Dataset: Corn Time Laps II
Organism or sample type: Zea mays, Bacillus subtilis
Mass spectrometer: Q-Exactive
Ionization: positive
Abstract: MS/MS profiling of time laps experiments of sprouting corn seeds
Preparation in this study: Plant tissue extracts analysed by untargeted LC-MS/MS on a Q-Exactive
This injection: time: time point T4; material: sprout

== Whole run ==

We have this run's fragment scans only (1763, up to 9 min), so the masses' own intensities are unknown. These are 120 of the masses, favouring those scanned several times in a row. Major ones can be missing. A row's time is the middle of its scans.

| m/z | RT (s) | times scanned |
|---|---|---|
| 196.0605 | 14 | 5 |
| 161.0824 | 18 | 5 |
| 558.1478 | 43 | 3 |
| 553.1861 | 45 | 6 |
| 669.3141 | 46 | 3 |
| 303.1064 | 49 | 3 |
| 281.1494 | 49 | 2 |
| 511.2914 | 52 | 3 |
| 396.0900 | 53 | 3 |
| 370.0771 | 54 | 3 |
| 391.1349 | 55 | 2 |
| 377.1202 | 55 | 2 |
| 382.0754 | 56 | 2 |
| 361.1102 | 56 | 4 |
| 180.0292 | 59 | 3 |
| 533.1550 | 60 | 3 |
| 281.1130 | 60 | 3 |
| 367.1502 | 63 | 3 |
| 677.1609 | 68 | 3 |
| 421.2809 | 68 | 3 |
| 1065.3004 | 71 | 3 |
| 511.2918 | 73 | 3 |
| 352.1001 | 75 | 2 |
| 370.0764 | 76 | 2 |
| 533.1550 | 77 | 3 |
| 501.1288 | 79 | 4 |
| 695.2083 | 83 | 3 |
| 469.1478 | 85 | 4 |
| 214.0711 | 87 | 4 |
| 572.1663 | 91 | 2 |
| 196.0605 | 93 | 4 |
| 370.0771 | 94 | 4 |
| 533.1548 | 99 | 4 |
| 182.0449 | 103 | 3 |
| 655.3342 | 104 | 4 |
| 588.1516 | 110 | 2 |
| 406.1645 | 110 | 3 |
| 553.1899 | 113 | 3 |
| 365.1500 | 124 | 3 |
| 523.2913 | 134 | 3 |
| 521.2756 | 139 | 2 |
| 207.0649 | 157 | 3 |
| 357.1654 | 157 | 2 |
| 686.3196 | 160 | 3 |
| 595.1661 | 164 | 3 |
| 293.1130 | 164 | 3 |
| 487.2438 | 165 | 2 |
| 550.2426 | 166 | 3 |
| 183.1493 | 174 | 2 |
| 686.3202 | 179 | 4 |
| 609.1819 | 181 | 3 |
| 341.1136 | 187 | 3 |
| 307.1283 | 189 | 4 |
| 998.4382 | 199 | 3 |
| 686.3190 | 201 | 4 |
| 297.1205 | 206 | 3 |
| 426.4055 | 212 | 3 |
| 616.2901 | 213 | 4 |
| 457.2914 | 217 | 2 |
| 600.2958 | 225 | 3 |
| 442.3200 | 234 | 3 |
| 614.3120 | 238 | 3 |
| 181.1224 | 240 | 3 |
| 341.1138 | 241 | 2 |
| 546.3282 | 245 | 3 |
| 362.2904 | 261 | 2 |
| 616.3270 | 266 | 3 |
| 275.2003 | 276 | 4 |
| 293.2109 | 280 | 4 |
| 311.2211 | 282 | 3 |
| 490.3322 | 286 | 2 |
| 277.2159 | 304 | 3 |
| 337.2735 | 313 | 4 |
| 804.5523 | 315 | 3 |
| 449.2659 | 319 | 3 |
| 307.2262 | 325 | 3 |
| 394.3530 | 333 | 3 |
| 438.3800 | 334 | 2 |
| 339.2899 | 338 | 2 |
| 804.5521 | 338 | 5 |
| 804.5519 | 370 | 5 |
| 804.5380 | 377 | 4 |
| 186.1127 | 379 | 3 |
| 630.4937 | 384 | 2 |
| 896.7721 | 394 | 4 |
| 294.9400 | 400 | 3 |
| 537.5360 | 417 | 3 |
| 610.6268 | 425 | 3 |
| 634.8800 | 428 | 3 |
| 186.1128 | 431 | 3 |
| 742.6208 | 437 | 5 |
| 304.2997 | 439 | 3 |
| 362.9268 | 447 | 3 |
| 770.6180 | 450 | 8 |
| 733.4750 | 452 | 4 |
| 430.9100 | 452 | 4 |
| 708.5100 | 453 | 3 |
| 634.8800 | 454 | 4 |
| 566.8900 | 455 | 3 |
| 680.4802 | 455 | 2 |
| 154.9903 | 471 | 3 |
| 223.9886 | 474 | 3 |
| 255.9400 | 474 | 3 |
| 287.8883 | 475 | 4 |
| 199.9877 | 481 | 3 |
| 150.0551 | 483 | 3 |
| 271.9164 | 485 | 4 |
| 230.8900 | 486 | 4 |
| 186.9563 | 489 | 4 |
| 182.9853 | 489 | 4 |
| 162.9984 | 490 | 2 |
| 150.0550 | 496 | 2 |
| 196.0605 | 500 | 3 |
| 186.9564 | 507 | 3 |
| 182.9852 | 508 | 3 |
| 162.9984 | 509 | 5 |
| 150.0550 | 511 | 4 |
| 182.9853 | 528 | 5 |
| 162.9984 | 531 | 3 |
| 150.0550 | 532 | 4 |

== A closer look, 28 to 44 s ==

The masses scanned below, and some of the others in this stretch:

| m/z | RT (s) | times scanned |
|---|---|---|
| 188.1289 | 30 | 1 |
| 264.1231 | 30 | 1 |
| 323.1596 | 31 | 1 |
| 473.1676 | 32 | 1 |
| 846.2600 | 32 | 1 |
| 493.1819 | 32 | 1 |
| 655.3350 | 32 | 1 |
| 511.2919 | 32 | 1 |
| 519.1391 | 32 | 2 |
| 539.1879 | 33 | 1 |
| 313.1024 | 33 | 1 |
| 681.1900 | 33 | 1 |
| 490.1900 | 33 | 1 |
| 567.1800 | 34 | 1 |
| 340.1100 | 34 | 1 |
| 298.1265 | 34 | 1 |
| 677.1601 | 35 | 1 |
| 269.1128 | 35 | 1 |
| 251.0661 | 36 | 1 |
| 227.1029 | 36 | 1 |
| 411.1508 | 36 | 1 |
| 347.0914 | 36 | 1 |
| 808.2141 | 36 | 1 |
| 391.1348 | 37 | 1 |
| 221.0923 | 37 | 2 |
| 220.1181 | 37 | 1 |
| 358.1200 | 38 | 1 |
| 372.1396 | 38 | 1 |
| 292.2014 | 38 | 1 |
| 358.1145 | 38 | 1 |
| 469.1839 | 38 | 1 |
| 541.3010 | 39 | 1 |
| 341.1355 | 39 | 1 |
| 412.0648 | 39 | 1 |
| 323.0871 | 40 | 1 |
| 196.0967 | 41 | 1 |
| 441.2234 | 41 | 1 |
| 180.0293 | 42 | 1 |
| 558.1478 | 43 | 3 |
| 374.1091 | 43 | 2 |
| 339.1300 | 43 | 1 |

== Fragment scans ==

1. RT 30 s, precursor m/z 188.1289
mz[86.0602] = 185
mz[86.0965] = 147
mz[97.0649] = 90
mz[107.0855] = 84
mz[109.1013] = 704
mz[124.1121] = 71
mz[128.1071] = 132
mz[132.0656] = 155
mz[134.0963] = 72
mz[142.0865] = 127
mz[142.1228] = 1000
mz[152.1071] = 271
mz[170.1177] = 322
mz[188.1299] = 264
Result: Ion formula C9H18NO3+; adduct and structure open.
Assigned peaks:
  86.0602: C4H8NO+
  86.0965: C5H12N+
  97.0649: C6H9O+ (loss of C3H9NO2)
  107.0855: C8H11+
  109.1013: C8H13+ (loss of CH5NO3)
  124.1121: C8H14N+ (loss of CH2O2 + H2O)
  128.1071: C7H14NO+ (loss of C2H4O2)
  132.0656: C5H10NO3+ (loss of C4H8)
  134.0963: C9H12N+ (loss of 3 H2O)
  142.0865: C7H12NO2+ (loss of C2H6O)
  142.1228: C8H16NO+ (loss of CH2O2)
  152.1071: C9H14NO+ (loss of 2 H2O)
  170.1177: C9H16NO2+ (loss of H2O)
  188.1299: C9H18NO3+ (precursor)

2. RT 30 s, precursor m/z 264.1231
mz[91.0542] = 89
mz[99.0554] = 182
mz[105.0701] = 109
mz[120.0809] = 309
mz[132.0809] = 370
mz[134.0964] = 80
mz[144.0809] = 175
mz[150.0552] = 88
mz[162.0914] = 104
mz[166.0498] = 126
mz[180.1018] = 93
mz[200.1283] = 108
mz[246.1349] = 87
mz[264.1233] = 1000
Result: Ion formula C14H18NO4+; adduct and structure open.
Assigned peaks:
  91.0542: C7H7+
  105.0701: C8H9+
  120.0809: C8H10N+
  132.0809: C9H10N+
  134.0964: C9H12N+
  144.0809: C10H10N+
  150.0552: C8H8NO2+
  162.0914: C10H12NO+
  166.0498: C8H8NO3+ (loss of C6H10O)
  180.1018: C10H14NO2+ (loss of C4H4O2)
  264.1233: C14H18NO4+ (precursor)

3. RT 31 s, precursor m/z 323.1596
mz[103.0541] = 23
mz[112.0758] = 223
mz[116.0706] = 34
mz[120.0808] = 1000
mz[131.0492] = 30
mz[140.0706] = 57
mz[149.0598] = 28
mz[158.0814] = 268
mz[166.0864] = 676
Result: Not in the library, but it fragments like Glutamylphenylalanine (NC(CCC(=O)NC(Cc1ccccc1)C(=O)O)C(=O)O) offset by +28.0313 = +C2H4. Likely C16H22N2O5, observed as [M+H]+. The scaffold is a hypothesis.
Assigned peaks:
  103.0541: C8H7+
  112.0758: C6H10NO+
  120.0808: C8H10N+
  131.0492: C9H7O+
  149.0598: C9H9O2+
  158.0814: C7H12NO3+
  166.0864: C9H12NO2+

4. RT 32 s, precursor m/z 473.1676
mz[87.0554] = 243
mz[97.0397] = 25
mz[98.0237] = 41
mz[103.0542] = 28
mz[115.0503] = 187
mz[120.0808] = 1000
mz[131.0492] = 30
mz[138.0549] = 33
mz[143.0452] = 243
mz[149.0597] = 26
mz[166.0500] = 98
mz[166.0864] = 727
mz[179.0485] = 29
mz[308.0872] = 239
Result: Small ions: 143.0452 C5H7N2O3+, 120.0808 C8H10N+, 115.0503 C4H7N2O2+, 87.0554 C3H7N2O+. Often a marker: 120.0808 (phenylalanine immonium); isomers are possible.

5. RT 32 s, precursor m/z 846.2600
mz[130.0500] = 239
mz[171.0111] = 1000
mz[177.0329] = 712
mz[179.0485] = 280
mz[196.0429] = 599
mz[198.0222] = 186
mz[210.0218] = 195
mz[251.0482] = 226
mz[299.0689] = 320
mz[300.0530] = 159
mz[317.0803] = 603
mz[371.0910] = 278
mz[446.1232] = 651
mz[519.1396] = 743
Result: Small ions: 130.0500 C5H8NO3+.

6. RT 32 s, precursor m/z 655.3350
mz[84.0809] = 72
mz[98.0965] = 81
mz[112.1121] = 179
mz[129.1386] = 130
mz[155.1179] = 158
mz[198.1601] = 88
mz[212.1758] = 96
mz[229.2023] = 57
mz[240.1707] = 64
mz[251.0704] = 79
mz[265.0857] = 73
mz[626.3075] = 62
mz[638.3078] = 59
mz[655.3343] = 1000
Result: C34H47N4O9+; most likely C34H46N4O9 as [M+H]+. No structure assigned.
Assigned peaks:
  84.0809: C5H10N+
  98.0965: C6H12N+
  112.1121: C7H14N+
  129.1386: C7H17N2+
  155.1179: C8H15N2O+
  198.1601: C10H20N3O+
  212.1758: C11H22N3O+
  229.2023: C11H25N4O+
  240.1707: C12H22N3O2+
  251.0704: C16H11O3+
  265.0857: C17H13O3+
  626.3075: C33H44N3O9+ (loss of CH3N)
  638.3078: C34H44N3O9+ (loss of NH3)
  655.3343: C34H47N4O9+ (precursor)

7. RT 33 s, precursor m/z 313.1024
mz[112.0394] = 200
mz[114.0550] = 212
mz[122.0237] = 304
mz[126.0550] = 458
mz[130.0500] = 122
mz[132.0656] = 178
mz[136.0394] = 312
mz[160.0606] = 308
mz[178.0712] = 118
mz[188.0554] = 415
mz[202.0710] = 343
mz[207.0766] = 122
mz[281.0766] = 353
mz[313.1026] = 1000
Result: Formula only (level 4): C13H16N2O7, [M+H]+.
Assigned peaks:
  112.0394: C5H6NO2+
  114.0550: C5H8NO2+
  122.0237: C6H4NO2+
  126.0550: C6H8NO2+
  130.0500: C5H8NO3+
  132.0656: C5H10NO3+
  136.0394: C7H6NO2+
  160.0606: C6H10NO4+
  178.0712: C6H12NO5+
  188.0554: C7H10NO5+
  202.0710: C8H12NO5+
  207.0766: C10H11N2O3+
  281.0766: C12H13N2O6+ (loss of CH4O)
  313.1026: C13H17N2O7+ (precursor)

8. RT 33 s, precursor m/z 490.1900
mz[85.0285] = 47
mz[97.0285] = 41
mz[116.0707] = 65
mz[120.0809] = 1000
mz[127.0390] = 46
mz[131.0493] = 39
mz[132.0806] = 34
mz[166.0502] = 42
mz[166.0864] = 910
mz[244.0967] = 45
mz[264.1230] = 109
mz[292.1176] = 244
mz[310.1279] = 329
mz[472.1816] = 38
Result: Mass differences fit C6H12O6 to 310.1279. Candidate ion formulas, none certain: C21H32NO12+, score 0.64; C25H32NO7S+, score 0.25. If C21H32NO12+: fragment formulas: 310.1279 C15H20NO6+, 292.1176 C15H18NO5+, 264.1230 C14H18NO4+, 244.0967 C14H14NO3+, 166.0864 C9H12NO2+, 166.0502 C8H8NO3+, 127.0390 C6H7O3+, 120.0809 C8H10N+, 116.0707 C5H10NO2+, 97.0285 C5H5O2+, 85.0285 C4H5O2+. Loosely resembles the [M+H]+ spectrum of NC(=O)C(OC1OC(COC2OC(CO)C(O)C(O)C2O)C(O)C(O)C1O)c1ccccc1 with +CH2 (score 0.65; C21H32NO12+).

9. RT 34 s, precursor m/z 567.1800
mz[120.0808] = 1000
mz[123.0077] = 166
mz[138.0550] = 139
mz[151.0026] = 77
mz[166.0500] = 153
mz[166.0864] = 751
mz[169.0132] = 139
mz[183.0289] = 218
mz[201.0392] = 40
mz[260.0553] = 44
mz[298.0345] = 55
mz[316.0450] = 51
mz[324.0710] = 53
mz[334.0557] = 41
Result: Small ions: 138.0550 C7H8NO2+, 120.0808 C8H10N+. Often a marker: 120.0808 (phenylalanine immonium); isomers are possible. Candidate ion formulas, none certain: C25H31N2O13+, score 0.11.

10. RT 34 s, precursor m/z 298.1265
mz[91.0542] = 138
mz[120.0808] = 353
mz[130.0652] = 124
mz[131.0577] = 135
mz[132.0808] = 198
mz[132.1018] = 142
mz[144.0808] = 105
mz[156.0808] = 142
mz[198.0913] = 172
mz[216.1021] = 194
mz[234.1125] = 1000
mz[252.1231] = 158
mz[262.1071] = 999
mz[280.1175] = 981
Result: C14H20NO6+; most likely C14H19NO6 as [M+H]+. No structure assigned. Class: Carboxylic acids and derivatives.
Chance of each structure for C14H19NO6 [M+H]+:
  O=C(O)C(Cc1ccccc1)NCC1(O)OCC(O)C1O 24%
  O=C(O)C(Cc1ccccc1)NCC(=O)C(O)C(O)CO 19%
  something else 57%
Assigned peaks:
  91.0542: C7H7+
  120.0808: C8H10N+
  130.0652: C9H8N+
  132.0808: C9H10N+
  132.1018: C6H14NO2+
  144.0808: C10H10N+
  156.0808: C11H10N+
  198.0913: C13H12NO+
  216.1021: C13H14NO2+
  234.1125: C13H16NO3+ (loss of CH2O2 + H2O)
  252.1231: C13H18NO4+ (loss of CH2O2)
  262.1071: C14H16NO4+ (loss of 2 H2O)
  280.1175: C14H18NO5+ (loss of H2O)

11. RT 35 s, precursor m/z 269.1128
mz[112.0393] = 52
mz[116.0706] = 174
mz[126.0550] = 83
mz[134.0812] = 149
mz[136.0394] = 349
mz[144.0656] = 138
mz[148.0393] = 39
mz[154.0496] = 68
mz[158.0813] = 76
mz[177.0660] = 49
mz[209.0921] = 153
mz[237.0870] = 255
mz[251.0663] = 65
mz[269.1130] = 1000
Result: Ion formula C12H17N2O5+; adduct and structure open.
Assigned peaks:
  112.0393: C5H6NO2+
  116.0706: C5H10NO2+
  126.0550: C6H8NO2+
  134.0812: C5H12NO3+
  136.0394: C7H6NO2+
  144.0656: C6H10NO3+
  148.0393: C8H6NO2+
  154.0496: C7H8NO3+
  158.0813: C7H12NO3+
  177.0660: C9H9N2O2+ (loss of C3H8O3)
  209.0921: C10H13N2O3+ (loss of C2H4O2)
  237.0870: C11H13N2O4+ (loss of CH4O)
  269.1130: C12H17N2O5+ (precursor)

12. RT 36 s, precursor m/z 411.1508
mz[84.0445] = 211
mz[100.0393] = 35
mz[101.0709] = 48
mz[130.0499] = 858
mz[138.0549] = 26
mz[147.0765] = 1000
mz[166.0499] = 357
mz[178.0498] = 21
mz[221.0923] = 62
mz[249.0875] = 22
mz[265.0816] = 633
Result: Candidate ion formulas, none certain: C17H23N4O8+, score 0.69. If right, neutral C17H22N4O8, [M+H]+. If C17H23N4O8+: assigned product ions: 265.0816 C12H13N2O5+, 221.0923 C11H13N2O3+, 166.0499 C8H8NO3+, 147.0765 C5H11N2O3+, 130.0499 C5H8NO3+, 101.0709 C4H9N2O+, 84.0445 C4H6NO+.

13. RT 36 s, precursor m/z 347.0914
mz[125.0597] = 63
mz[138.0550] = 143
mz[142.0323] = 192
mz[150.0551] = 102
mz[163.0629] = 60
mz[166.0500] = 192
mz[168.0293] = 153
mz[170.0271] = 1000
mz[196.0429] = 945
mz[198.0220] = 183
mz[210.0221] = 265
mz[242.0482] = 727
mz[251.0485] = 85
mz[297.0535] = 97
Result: C13H19N2O7S+; most likely C13H18N2O7S as [M+H]+. No structure assigned.
Assigned peaks:
  125.0597: C7H9O2+
  138.0550: C7H8NO2+
  142.0323: C6H8NOS+
  150.0551: C8H8NO2+
  166.0500: C8H8NO3+
  168.0293: C7H6NO4+
  170.0271: C7H8NO2S+
  196.0429: C9H10NO2S+
  198.0220: C8H8NO3S+
  210.0221: C9H8NO3S+
  242.0482: C10H12NO4S+
  251.0485: C11H11N2O3S+
  297.0535: C12H13N2O5S+

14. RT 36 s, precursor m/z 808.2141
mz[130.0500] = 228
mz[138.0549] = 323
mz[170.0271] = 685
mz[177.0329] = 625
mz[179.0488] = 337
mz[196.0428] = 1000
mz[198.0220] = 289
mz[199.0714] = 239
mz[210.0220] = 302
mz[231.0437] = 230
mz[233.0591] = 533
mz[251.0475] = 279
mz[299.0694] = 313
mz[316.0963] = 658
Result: Small ions: 130.0500 C5H8NO3+.

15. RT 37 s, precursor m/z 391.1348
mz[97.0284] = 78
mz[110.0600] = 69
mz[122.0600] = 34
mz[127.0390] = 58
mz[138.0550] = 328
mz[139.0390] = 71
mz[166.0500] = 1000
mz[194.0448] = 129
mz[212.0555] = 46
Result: Tentatively DIMBOA + O-Hex, COc1ccc2c(c1)OC(OC1OC(CO)C(O)C(O)C1O)C(=O)N2O or a related isomer (C15H19NO10, [M+NH4]+).
Assigned peaks:
  97.0284: C5H5O2+
  110.0600: C6H8NO+
  127.0390: C6H7O3+
  138.0550: C7H8NO2+
  139.0390: C7H7O3+
  166.0500: C8H8NO3+
  194.0448: C9H8NO4+
  212.0555: C9H10NO5+

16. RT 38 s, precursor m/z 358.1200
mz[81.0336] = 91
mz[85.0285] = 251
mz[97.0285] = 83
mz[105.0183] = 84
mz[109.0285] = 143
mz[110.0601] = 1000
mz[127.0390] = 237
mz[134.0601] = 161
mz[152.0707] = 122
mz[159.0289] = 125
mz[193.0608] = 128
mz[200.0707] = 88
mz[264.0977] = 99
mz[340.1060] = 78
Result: Small ions: 152.0707 C8H10NO2+, 127.0390 C6H7O3+, 110.0601 C6H8NO+, 109.0285 C6H5O2+, 105.0183 C3H5O4+, 97.0285 C5H5O2+, 85.0285 C4H5O2+, 81.0336 C5H5O+.

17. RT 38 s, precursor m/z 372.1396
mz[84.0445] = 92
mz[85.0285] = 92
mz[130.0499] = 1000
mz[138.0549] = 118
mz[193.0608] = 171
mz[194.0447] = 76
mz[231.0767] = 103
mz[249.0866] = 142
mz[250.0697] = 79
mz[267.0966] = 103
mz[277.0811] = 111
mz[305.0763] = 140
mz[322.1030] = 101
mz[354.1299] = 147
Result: Ion formula probably C15H22N3O8+. Class: Carboxylic acids and derivatives.
Assigned peaks:
  84.0445: C4H6NO+
  85.0285: C4H5O2+
  130.0499: C5H8NO3+
  138.0549: C7H8NO2+
  193.0608: C9H9N2O3+
  194.0447: C9H8NO4+
  231.0767: C12H11N2O3+
  249.0866: C12H13N2O4+
  267.0966: C12H15N2O5+
  277.0811: C13H13N2O5+
  305.0763: C14H13N2O6+
  322.1030: C14H16N3O6+
  354.1299: C15H20N3O7+ (loss of H2O)

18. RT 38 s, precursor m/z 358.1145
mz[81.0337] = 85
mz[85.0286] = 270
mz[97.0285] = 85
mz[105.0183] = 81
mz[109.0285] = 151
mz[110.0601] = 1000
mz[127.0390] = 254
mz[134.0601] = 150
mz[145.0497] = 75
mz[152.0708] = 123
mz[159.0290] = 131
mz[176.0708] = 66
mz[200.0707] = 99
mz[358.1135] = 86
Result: Tentatively Nc1ccc(OC2OC(COC(=O)CC(=O)O)C(O)C(O)C2O)cc1 or a related isomer (C15H19NO9, [M+H]+). Class: Organooxygen compounds.
Assigned peaks:
  81.0337: C5H5O+
  85.0286: C4H5O2+
  97.0285: C5H5O2+
  105.0183: C3H5O4+
  109.0285: C6H5O2+
  110.0601: C6H8NO+
  127.0390: C6H7O3+
  134.0601: C8H8NO+
  145.0497: C6H9O4+
  152.0708: C8H10NO2+
  159.0290: C6H7O5+
  176.0708: C10H10NO2+
  200.0707: C12H10NO2+
  358.1135: C15H20NO9+ (precursor)

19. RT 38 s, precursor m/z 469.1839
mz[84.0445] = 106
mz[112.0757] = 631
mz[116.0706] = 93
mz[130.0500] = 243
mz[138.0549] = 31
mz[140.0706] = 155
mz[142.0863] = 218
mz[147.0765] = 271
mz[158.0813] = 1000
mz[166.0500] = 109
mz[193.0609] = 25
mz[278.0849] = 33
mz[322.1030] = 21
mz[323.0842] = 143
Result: Small ions: 158.0813 C7H12NO3+, 147.0765 C5H11N2O3+, 142.0863 C7H12NO2+, 140.0706 C7H10NO2+, 130.0500 C5H8NO3+, 116.0706 C5H10NO2+, 112.0757 C6H10NO+, 84.0445 C4H6NO+.

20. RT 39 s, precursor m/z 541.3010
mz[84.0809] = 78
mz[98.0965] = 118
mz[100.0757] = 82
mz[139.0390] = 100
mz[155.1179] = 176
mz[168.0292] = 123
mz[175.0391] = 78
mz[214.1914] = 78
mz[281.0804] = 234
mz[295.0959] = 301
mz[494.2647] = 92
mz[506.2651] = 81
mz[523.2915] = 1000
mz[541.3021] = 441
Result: C29H41N4O6+; most likely C29H40N4O6 as [M+H]+. No structure assigned.
Assigned peaks:
  84.0809: C5H10N+
  98.0965: C6H12N+
  100.0757: C5H10NO+
  139.0390: C7H7O3+
  155.1179: C8H15N2O+
  168.0292: C7H6NO4+
  175.0391: C10H7O3+
  214.1914: C11H24N3O+
  281.0804: C17H13O4+
  295.0959: C18H15O4+
  494.2647: C28H36N3O5+ (loss of CH5NO)
  506.2651: C29H36N3O5+ (loss of H2O + NH3)
  523.2915: C29H39N4O5+ (loss of H2O)
  541.3021: C29H41N4O6+ (precursor)

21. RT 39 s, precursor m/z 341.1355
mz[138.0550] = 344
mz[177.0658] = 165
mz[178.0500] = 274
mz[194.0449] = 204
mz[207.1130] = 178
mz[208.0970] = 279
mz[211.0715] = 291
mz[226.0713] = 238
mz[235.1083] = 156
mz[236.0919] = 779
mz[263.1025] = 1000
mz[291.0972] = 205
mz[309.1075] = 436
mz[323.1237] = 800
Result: C15H21N2O7+; most likely C15H20N2O7 as [M+H]+. No structure assigned.
Assigned peaks:
  138.0550: C7H8NO2+
  177.0658: C9H9N2O2+
  178.0500: C9H8NO3+
  194.0449: C9H8NO4+
  207.1130: C11H15N2O2+
  208.0970: C11H14NO3+
  211.0715: C9H11N2O4+
  226.0713: C10H12NO5+
  235.1083: C12H15N2O3+
  236.0919: C12H14NO4+
  263.1025: C13H15N2O4+ (loss of C2H6O3)
  291.0972: C14H15N2O5+
  309.1075: C14H17N2O6+ (loss of CH4O)
  323.1237: C15H19N2O6+ (loss of H2O)

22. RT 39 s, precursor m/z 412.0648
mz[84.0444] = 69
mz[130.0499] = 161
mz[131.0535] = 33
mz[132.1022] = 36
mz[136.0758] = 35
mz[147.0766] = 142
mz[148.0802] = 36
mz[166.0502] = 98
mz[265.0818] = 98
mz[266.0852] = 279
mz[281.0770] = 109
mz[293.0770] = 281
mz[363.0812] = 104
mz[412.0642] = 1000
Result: Elutes with scan 15, and the two masses fit one molecule, C15H19NO10, as [M+NH4]+ there and [M+K]+ here. So this ion is probably C15H19KNO10+.

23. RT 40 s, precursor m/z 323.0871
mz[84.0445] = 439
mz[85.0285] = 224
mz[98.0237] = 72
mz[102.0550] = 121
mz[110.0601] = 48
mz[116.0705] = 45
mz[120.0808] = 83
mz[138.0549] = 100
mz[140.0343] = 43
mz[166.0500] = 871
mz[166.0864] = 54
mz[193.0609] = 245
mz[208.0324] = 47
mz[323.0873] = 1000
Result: Ion formula probably C14H15N2O7+. Another ion of the same compound would help confirm this.
Assigned peaks:
  84.0445: C4H6NO+
  85.0285: C4H5O2+
  98.0237: C4H4NO2+
  102.0550: C4H8NO2+
  110.0601: C6H8NO+
  116.0705: C5H10NO2+
  120.0808: C8H10N+
  138.0549: C7H8NO2+
  140.0343: C6H6NO3+
  166.0500: C8H8NO3+
  166.0864: C9H12NO2+
  193.0609: C9H9N2O3+
  323.0873: C14H15N2O7+ (precursor)

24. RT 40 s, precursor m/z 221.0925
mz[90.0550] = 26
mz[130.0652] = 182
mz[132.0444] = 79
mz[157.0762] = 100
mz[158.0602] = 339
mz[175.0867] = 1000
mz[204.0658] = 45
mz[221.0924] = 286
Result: Tentatively Oxindolylalanine, NC(CC1C(=O)Nc2ccccc21)C(=O)O (C11H12N2O3, [M+H]+).
Chance of each structure for C11H12N2O3 [M+H]+:
  Oxindolylalanine, NC(CC1C(=O)Nc2ccccc21)C(=O)O 64%
  O=C(O)C1CC2c3ccccc3NOC2N1 4%
  2-(3-amino-2-oxo-3,4-dihydro-1H-quinolin-4-yl)acetic acid, NC1C(=O)Nc2ccccc2C1CC(=O)O 4%
  O=C(O)C1CC2(O)c3ccccc3NC2N1 3%
  something else 25%
Assigned peaks:
  130.0652: C9H8N+ (loss of C2H5NO3)
  132.0444: C8H6NO+ (loss of C3H7NO2)
  157.0762: C10H9N2+ (loss of CH2O2 + H2O)
  158.0602: C10H8NO+ (loss of CH5NO2)
  175.0867: C10H11N2O+ (loss of CH2O2)
  204.0658: C11H10NO3+ (loss of NH3)
  221.0924: C11H13N2O3+ (precursor)

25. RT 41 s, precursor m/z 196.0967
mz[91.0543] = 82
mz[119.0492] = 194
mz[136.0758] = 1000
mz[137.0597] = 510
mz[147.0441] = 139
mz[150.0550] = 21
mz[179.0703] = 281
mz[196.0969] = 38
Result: C10H13NO3, seen as [M+H]+. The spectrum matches Tyrosine methyl ester, COC(=O)C(N)Cc1ccc(O)cc1 (MSI level 2).
Assigned peaks:
  91.0543: C7H7+ benzyl/tropylium
  119.0492: C8H7O+ (loss of C2H7NO2)
  136.0758: C8H10NO+ tyrosine immonium
  137.0597: C8H9O2+ (loss of C2H5NO)
  147.0441: C9H7O2+
  179.0703: C10H11O3+ (loss of NH3)
  196.0969: C10H14NO3+ (precursor)

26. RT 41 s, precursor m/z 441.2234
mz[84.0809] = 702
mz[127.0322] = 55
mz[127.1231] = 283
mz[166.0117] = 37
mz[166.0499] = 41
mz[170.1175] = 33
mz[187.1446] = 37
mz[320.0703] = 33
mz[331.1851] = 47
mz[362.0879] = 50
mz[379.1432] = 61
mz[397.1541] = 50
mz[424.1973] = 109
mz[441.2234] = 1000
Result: Mass differences fit NH3 to 424.1973. Candidate ion formulas, none certain: C21H33N2O8+, score 0.76; C22H37N2O3S2+, score 0.20. If C21H33N2O8+: peaks explained: 424.1973 C21H30NO8+, 331.1851 C15H27N2O6+, 187.1446 C9H19N2O2+, 170.1175 C9H16NO2+, 166.0499 C8H8NO3+, 127.1231 C7H15N2+, 84.0809 C5H10N+.

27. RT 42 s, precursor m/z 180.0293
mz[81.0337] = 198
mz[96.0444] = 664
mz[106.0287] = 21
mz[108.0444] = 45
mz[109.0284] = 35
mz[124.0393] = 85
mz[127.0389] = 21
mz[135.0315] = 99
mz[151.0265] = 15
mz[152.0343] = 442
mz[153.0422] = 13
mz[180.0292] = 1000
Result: Ion formula C8H6NO4+; adduct and structure open.
Assigned peaks:
  81.0337: C5H5O+ (loss of C3HNO3)
  96.0444: C5H6NO+ (loss of C3O3)
  108.0444: C6H6NO+ (loss of C2O3)
  109.0284: C6H5O2+ (loss of C2HNO2)
  124.0393: C6H6NO2+ (loss of C2O2)
  135.0315: C7H5NO2+•
  152.0343: C7H6NO3+ (loss of CO)
  180.0292: C8H6NO4+ (precursor)

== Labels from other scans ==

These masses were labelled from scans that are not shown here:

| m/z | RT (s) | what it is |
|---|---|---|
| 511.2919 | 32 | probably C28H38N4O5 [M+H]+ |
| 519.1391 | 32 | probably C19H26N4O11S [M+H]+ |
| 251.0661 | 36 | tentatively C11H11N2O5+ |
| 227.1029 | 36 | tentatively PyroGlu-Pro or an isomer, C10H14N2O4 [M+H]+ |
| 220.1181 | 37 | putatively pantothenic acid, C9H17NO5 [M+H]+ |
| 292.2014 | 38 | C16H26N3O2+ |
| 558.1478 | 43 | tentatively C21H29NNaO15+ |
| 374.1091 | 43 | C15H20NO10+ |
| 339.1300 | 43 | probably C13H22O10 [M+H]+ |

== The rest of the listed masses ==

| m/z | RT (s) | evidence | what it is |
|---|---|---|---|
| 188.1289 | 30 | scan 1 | C9H18NO3+ |
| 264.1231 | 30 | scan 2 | C14H18NO4+ |
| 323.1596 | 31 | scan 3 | probably C16H22N2O5 [M+H]+ |
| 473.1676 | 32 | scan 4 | unlabelled |
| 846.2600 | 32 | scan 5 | unlabelled |
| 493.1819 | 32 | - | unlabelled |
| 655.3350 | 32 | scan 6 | probably C34H46N4O9 [M+H]+ |
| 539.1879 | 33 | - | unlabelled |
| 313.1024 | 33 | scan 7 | probably C13H16N2O7 [M+H]+ |
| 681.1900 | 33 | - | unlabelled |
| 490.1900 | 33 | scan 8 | unlabelled |
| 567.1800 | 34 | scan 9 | unlabelled |
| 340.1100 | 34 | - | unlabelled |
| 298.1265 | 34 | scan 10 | probably C14H19NO6 [M+H]+ |
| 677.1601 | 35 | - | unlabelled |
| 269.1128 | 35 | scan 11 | C12H17N2O5+ |
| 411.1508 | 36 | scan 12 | unlabelled |
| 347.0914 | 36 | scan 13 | probably C13H18N2O7S [M+H]+ |
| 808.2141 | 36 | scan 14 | unlabelled |
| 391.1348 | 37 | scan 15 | tentatively DIMBOA + O-Hex or an isomer, C15H19NO10 [M+NH4]+ |
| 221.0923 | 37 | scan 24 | tentatively Oxindolylalanine, C11H12N2O3 [M+H]+ |
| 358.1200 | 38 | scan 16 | unlabelled |
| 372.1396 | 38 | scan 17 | tentatively C15H22N3O8+ |
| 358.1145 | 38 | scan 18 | tentatively Nc1ccc(OC2OC(COC(=O)CC(=O)O)C(O)C(O)C2O)cc1 or an isomer, C15H19NO9 [M+H]+ |
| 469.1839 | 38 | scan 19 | unlabelled |
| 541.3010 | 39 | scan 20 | probably C29H40N4O6 [M+H]+ |
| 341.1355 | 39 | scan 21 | probably C15H20N2O7 [M+H]+ |
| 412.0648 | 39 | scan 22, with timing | probably [M+K]+ of the molecule that gives 391.1348 (tentatively DIMBOA + O-Hex or an isomer) |
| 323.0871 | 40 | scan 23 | tentatively C14H15N2O7+ |
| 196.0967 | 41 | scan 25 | putatively Tyrosine methyl ester, C10H13NO3 [M+H]+ |
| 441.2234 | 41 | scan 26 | unlabelled |
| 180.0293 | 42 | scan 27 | C8H6NO4+ |

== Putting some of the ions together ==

- At 37 s, 2 masses probably come from one molecule, tentatively DIMBOA + O-Hex or an isomer (C15H19NO10): 391.1348 [M+NH4]+ and 412.0648 [M+K]+.